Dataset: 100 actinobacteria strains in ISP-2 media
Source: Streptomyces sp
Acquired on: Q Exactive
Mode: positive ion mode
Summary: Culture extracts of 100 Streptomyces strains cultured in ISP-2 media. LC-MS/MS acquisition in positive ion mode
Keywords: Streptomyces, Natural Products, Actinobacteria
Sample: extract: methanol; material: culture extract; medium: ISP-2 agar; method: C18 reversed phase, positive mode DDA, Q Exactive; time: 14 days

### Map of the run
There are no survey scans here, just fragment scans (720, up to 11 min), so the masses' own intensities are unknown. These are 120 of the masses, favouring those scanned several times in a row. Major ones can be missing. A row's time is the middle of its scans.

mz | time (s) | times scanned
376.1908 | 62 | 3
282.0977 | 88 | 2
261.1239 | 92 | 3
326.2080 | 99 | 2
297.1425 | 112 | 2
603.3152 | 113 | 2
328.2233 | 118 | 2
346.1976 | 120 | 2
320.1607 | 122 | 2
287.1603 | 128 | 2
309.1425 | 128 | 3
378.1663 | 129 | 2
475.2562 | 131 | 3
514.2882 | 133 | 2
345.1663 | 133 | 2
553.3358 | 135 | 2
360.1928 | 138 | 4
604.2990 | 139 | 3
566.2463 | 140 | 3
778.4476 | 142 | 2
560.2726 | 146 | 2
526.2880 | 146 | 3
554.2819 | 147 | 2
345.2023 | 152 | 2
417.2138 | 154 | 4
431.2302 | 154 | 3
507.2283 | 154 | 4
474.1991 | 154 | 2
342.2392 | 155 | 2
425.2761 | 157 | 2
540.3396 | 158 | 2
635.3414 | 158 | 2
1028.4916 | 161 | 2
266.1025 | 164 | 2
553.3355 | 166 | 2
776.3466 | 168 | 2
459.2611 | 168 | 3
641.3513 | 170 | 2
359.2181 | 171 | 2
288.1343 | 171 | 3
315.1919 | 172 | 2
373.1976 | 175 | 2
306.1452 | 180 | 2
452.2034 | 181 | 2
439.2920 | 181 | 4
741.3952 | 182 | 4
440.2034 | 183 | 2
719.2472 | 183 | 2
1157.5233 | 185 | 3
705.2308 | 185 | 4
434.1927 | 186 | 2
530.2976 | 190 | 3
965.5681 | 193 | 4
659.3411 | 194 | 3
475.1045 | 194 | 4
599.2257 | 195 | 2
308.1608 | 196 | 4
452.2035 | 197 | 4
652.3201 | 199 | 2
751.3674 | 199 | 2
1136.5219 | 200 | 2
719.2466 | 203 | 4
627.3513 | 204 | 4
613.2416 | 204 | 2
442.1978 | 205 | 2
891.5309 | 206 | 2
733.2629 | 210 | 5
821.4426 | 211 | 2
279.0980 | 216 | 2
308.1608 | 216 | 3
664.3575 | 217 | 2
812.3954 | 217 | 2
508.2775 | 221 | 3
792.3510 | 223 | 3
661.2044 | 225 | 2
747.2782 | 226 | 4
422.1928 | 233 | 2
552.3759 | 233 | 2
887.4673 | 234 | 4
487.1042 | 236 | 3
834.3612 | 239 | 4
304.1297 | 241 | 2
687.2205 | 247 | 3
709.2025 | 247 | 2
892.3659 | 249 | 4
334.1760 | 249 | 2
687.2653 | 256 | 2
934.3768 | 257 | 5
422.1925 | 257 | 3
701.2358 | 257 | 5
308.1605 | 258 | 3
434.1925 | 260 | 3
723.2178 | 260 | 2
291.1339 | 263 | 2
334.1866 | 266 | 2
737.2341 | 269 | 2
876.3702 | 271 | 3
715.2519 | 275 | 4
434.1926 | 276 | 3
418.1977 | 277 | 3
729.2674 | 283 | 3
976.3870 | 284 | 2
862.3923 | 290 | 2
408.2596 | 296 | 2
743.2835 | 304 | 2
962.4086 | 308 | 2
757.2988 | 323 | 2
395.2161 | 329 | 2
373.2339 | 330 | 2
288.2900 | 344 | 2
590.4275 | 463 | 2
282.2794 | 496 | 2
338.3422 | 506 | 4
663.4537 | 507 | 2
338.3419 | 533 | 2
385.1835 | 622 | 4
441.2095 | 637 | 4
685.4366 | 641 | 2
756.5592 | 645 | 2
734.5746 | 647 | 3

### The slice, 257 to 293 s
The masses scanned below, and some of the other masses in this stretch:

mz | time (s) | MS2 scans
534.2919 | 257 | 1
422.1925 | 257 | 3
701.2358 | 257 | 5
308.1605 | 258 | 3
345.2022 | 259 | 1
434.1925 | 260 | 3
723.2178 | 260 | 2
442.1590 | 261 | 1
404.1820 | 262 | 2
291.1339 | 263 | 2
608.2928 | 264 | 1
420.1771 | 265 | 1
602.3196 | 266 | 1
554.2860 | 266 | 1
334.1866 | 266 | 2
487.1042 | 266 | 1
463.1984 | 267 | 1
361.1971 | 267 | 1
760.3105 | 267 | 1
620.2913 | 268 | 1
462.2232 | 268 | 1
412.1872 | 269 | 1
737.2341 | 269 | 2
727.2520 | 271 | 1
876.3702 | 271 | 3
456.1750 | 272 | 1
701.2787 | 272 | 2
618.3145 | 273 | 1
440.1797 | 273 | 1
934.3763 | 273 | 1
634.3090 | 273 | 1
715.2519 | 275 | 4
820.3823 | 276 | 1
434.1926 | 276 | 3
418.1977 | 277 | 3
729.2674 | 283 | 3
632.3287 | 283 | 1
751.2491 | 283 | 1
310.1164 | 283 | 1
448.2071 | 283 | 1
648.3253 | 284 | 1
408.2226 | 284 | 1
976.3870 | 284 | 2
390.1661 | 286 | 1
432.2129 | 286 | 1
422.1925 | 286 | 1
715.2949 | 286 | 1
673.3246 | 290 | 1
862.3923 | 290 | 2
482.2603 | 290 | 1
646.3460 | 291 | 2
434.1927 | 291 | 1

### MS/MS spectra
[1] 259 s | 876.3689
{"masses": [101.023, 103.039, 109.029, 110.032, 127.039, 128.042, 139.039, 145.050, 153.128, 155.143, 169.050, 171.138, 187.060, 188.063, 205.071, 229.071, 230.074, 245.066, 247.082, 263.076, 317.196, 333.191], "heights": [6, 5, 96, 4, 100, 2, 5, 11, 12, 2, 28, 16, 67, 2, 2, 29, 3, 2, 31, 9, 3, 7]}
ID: Likely formula C36H58O23 ([M+NH4]+, ion C36H62NO23+).

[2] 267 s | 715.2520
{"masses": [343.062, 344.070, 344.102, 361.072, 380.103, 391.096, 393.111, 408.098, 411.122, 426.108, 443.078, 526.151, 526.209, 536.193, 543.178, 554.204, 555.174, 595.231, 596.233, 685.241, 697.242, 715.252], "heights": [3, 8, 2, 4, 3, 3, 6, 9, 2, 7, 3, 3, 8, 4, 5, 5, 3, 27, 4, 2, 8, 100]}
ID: Ranked ion formulas (unconfirmed): C26H43N4O19+ 0.21. Precursor loses H2O to 697.242.

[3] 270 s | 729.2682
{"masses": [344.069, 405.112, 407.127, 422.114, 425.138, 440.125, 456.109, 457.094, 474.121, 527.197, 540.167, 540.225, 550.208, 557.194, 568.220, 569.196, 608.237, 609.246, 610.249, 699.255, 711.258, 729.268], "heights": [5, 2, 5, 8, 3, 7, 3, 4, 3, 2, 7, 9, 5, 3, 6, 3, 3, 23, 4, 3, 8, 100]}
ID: Ranked ion formulas (unconfirmed): C27H45N4O19+ 0.28. Precursor loses H2O to 711.258, CH2O to 699.255.

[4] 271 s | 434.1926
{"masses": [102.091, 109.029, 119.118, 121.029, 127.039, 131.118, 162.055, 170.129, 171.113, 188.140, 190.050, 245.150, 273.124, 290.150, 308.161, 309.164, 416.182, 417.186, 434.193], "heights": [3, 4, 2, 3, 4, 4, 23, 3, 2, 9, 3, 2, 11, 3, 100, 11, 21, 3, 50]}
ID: Fragment formulas: 416.182 C21H26N3O6+, 308.161 C15H22N3O4+, 162.055 C9H8NO2+. Ion formula probably C21H28N3O7+.

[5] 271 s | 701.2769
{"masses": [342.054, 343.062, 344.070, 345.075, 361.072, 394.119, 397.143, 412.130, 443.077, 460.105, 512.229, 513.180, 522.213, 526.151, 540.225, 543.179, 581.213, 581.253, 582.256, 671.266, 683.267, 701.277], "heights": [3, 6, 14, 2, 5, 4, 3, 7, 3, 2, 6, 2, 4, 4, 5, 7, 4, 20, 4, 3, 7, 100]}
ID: Ranked ion formulas (unconfirmed): C31H45N2O16+ 0.32. Precursor loses H2O to 683.267, CH2O to 671.266.

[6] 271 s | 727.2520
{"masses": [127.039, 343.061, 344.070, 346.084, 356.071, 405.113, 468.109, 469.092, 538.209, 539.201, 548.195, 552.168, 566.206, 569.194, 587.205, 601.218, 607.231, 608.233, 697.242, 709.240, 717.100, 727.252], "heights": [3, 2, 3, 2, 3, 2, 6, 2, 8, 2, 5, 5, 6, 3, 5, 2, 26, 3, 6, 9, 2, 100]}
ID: C33H41F2N2O14+ fits the precursor's mass; [M+H]+ of C33H40F2N2O14. Structure not assigned.

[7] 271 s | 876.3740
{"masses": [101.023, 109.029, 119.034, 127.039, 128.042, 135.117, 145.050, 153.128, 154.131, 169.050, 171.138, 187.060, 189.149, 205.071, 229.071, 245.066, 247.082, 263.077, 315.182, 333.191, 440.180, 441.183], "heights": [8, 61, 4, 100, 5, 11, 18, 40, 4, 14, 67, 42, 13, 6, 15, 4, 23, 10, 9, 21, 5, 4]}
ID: Likely formula C36H58O23 ([M+NH4]+, ion C36H62NO23+).

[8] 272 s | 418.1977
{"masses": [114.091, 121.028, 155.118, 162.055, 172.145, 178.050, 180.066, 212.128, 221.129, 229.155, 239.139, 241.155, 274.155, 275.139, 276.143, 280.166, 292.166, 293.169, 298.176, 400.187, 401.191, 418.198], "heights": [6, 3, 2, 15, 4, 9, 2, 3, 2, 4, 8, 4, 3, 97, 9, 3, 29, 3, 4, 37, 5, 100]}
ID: Assigned ions: 400.187 C21H26N3O5+, 275.139 C15H19N2O3+. Likely formula C21H27N3O6 ([M+H]+, ion C21H28N3O6+).

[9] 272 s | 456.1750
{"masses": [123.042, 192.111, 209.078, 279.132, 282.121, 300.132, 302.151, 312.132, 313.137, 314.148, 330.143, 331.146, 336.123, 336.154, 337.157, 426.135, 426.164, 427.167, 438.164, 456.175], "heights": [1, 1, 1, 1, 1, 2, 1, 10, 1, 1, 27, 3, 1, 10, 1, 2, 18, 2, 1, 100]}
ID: Ion formula probably C21H27N3NaO7+. This ion alone may not settle the call.

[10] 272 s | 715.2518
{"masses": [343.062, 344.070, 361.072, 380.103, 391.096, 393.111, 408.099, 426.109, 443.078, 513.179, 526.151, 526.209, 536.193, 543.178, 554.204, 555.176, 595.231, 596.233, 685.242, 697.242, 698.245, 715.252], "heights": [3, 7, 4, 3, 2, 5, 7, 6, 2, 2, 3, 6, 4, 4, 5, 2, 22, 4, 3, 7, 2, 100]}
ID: Ranked ion formulas (unconfirmed): C26H43N4O19+ 0.88; C38H39N2O12+ 0.10. If right, neutral C26H42N4O19, [M+H]+. If C26H43N4O19+: assigned product ions: 697.242 C26H41N4O18+, 595.231 C19H39N4O17+, 554.204 C17H36N3O17+, 526.209 C16H36N3O16+, 426.109 C11H24NO16+, 408.099 C11H22NO15+. Precursor loses H2O to 697.242, CH2O to 685.242.

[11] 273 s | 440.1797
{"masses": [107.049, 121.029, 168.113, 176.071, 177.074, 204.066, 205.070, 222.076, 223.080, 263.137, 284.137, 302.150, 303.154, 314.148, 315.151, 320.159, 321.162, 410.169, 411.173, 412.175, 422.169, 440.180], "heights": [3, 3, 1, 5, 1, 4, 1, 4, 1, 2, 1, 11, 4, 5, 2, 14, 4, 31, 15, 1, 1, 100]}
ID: Comes out with scan 8, and together they fit one molecule, C21H27N3O6, as [M+H]+ there and [M+Na]+ here. The ion is then C21H27N3NaO6+.

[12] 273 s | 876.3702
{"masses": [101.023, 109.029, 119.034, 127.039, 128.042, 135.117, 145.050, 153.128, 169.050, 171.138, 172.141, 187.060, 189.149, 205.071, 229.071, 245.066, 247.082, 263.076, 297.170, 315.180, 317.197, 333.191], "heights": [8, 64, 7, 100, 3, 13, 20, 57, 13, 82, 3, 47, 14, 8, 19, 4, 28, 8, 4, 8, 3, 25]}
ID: Likely formula C36H58O23 ([M+NH4]+, ion C36H62NO23+).

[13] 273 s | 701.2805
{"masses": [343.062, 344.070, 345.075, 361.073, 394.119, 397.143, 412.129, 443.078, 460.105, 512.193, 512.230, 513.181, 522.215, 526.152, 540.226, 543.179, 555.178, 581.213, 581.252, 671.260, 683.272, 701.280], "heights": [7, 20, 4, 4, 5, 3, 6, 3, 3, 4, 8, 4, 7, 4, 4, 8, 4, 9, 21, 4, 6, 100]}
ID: Ranked ion formulas (unconfirmed): C37H41N4O10+ 0.12. Precursor loses H2O to 683.272.

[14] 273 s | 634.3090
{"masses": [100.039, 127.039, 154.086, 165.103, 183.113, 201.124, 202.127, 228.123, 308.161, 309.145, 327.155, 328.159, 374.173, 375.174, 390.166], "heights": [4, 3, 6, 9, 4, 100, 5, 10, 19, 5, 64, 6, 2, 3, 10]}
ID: By mass alone: 165.103 C9H13N2O+, 154.086 C8H12NO2+.

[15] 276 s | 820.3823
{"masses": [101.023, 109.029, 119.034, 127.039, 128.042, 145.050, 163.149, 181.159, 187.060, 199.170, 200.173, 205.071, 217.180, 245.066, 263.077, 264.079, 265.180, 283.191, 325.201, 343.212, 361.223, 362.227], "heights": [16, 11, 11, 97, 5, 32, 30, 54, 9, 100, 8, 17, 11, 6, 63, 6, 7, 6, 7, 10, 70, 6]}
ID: By mass alone: 163.149 C12H19+, 127.039 C6H7O3+, 109.029 C6H5O2+, 101.023 C4H5O3+.

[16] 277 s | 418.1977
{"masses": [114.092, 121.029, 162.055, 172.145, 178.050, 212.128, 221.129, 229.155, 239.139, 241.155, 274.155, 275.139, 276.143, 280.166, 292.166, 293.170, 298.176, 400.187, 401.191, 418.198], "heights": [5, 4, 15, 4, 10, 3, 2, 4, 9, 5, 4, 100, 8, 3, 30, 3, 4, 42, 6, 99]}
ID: Likely formula C21H27N3O6 ([M+H]+, ion C21H28N3O6+).

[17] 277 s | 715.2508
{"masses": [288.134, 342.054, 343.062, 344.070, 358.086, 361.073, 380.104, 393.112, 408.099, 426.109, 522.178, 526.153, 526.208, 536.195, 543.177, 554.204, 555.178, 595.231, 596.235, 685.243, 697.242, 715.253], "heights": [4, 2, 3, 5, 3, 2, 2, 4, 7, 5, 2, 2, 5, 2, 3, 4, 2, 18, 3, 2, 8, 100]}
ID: Ranked ion formulas (unconfirmed): C38H39N2O12+ 0.23. Precursor loses H2O to 697.242, CH2O to 685.243.

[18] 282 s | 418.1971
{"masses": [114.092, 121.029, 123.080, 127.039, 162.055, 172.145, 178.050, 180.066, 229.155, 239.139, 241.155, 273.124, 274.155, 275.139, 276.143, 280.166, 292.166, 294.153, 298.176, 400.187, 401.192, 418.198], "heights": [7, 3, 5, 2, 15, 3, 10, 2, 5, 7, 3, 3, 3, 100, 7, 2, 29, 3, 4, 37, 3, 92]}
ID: Assigned ions: 400.187 C21H26N3O5+, 292.166 C15H22N3O3+, 275.139 C15H19N2O3+, 162.055 C9H8NO2+. Likely formula C21H27N3O6 ([M+H]+, ion C21H28N3O6+).

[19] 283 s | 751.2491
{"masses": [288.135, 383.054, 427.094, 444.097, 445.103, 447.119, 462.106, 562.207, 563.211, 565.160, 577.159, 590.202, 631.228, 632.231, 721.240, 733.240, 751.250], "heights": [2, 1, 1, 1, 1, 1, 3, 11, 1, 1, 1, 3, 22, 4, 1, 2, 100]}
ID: Ranked ion formulas (unconfirmed): C41H39N2O12+ 0.33.

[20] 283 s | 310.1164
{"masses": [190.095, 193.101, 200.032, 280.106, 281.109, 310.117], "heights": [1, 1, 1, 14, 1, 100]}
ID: Ion formula probably C15H17N3NaO3+.

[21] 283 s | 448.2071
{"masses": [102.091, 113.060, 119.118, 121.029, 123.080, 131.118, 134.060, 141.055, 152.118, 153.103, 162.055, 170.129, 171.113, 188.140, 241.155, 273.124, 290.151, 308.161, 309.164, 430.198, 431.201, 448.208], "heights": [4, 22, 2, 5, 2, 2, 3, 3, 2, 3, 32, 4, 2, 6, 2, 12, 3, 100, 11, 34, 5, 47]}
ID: Ranked ion formulas (unconfirmed): C22H30N3O7+ 0.86. If right, neutral C22H29N3O7, [M+H]+. If C22H30N3O7+: fragments: 430.198 C22H28N3O6+, 308.161 C15H22N3O4+, 162.055 C9H8NO2+, 113.060 C6H9O2+. Precursor loses H2O to 430.198.

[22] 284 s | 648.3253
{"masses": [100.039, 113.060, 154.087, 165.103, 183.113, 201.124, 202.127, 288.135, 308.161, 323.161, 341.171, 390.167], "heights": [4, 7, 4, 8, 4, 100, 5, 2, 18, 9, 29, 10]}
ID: By mass alone: 165.103 C9H13N2O+, 113.060 C6H9O2+.

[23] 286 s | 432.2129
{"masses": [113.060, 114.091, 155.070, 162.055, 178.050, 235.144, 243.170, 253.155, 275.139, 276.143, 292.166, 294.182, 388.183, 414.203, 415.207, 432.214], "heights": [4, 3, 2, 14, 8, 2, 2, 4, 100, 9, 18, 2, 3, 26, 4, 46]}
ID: Fragment formulas: 414.203 C22H28N3O5+, 292.166 C15H22N3O3+, 275.139 C15H19N2O3+, 178.050 C9H8NO3+, 162.055 C9H8NO2+, 113.060 C6H9O2+. Likely formula C22H29N3O6 ([M+H]+, ion C22H30N3O6+).

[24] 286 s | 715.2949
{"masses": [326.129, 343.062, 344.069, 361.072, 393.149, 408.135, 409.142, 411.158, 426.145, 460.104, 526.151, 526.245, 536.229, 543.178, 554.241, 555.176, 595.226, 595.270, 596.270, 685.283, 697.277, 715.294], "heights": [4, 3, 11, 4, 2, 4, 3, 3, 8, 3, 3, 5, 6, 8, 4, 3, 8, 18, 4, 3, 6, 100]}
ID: Precursor loses CH2O to 685.283.

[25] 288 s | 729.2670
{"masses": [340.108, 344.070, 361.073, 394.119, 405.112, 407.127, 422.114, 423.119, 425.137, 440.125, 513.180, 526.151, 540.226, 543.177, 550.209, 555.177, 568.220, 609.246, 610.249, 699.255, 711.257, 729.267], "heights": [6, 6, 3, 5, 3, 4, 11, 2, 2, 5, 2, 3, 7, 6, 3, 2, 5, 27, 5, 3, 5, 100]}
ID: Ranked ion formulas (unconfirmed): C27H45N4O19+ 0.52; C39H41N2O12+ 0.09. If right, neutral C27H44N4O19, [M+H]+. If C27H45N4O19+: fragment formulas: 609.246 C20H41N4O17+, 568.220 C18H38N3O17+, 422.114 C12H24NO15+, 340.108 C21H14N3O2+. Precursor loses H2O to 711.257, CH2O to 699.255.

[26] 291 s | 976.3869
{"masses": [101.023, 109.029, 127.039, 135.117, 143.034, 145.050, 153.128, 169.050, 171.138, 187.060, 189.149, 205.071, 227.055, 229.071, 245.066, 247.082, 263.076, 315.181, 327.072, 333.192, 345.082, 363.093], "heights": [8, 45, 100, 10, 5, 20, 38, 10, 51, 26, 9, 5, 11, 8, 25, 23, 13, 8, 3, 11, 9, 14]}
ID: By mass alone: 171.138 C10H19O2+, 153.128 C10H17O+, 135.117 C10H15+, 127.039 C6H7O3+, 109.029 C6H5O2+.

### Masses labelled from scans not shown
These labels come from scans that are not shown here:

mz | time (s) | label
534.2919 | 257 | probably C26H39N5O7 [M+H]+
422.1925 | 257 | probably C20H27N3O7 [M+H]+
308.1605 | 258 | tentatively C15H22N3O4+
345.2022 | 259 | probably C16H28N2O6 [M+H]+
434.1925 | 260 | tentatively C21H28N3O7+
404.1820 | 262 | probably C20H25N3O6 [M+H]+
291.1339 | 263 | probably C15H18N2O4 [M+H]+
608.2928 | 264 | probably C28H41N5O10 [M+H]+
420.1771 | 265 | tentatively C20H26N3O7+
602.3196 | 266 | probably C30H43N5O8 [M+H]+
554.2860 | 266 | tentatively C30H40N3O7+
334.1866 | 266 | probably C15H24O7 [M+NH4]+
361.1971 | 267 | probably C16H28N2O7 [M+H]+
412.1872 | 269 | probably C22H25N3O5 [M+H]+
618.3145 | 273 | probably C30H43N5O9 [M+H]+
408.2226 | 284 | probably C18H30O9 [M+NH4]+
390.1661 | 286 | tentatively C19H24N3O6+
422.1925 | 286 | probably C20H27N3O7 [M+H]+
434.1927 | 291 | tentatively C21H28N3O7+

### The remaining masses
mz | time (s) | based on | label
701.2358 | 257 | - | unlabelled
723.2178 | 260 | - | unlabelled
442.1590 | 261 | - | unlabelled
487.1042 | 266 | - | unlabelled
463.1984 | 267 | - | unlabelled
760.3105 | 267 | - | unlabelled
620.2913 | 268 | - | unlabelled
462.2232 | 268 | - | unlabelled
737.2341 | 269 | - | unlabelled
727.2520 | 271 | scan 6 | probably C33H40F2N2O14 [M+H]+
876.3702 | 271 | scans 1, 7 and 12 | probably C36H58O23 [M+NH4]+
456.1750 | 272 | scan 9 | tentatively C21H27N3NaO7+
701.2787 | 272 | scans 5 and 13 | unlabelled
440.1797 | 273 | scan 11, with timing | probably [M+Na]+ of the molecule that gives 418.1977 (C21H27N3O6)
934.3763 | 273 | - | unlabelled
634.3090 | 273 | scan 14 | unlabelled
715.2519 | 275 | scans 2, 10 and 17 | unlabelled
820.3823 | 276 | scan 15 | unlabelled
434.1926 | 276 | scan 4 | tentatively C21H28N3O7+
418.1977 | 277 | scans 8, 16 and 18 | probably C21H27N3O6 [M+H]+
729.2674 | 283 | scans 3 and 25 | unlabelled
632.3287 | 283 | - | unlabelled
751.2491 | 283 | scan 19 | unlabelled
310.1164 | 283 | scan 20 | tentatively C15H17N3NaO3+
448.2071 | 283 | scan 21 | unlabelled
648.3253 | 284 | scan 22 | unlabelled
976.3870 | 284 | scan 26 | unlabelled
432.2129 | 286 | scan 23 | probably C22H29N3O6 [M+H]+
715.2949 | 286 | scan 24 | unlabelled
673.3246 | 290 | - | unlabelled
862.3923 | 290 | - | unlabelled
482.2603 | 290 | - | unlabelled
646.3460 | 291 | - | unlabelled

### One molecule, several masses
- At 277 s, 2 masses probably come from one molecule, C21H27N3O6: 418.1977 [M+H]+ and 440.1797 [M+Na]+.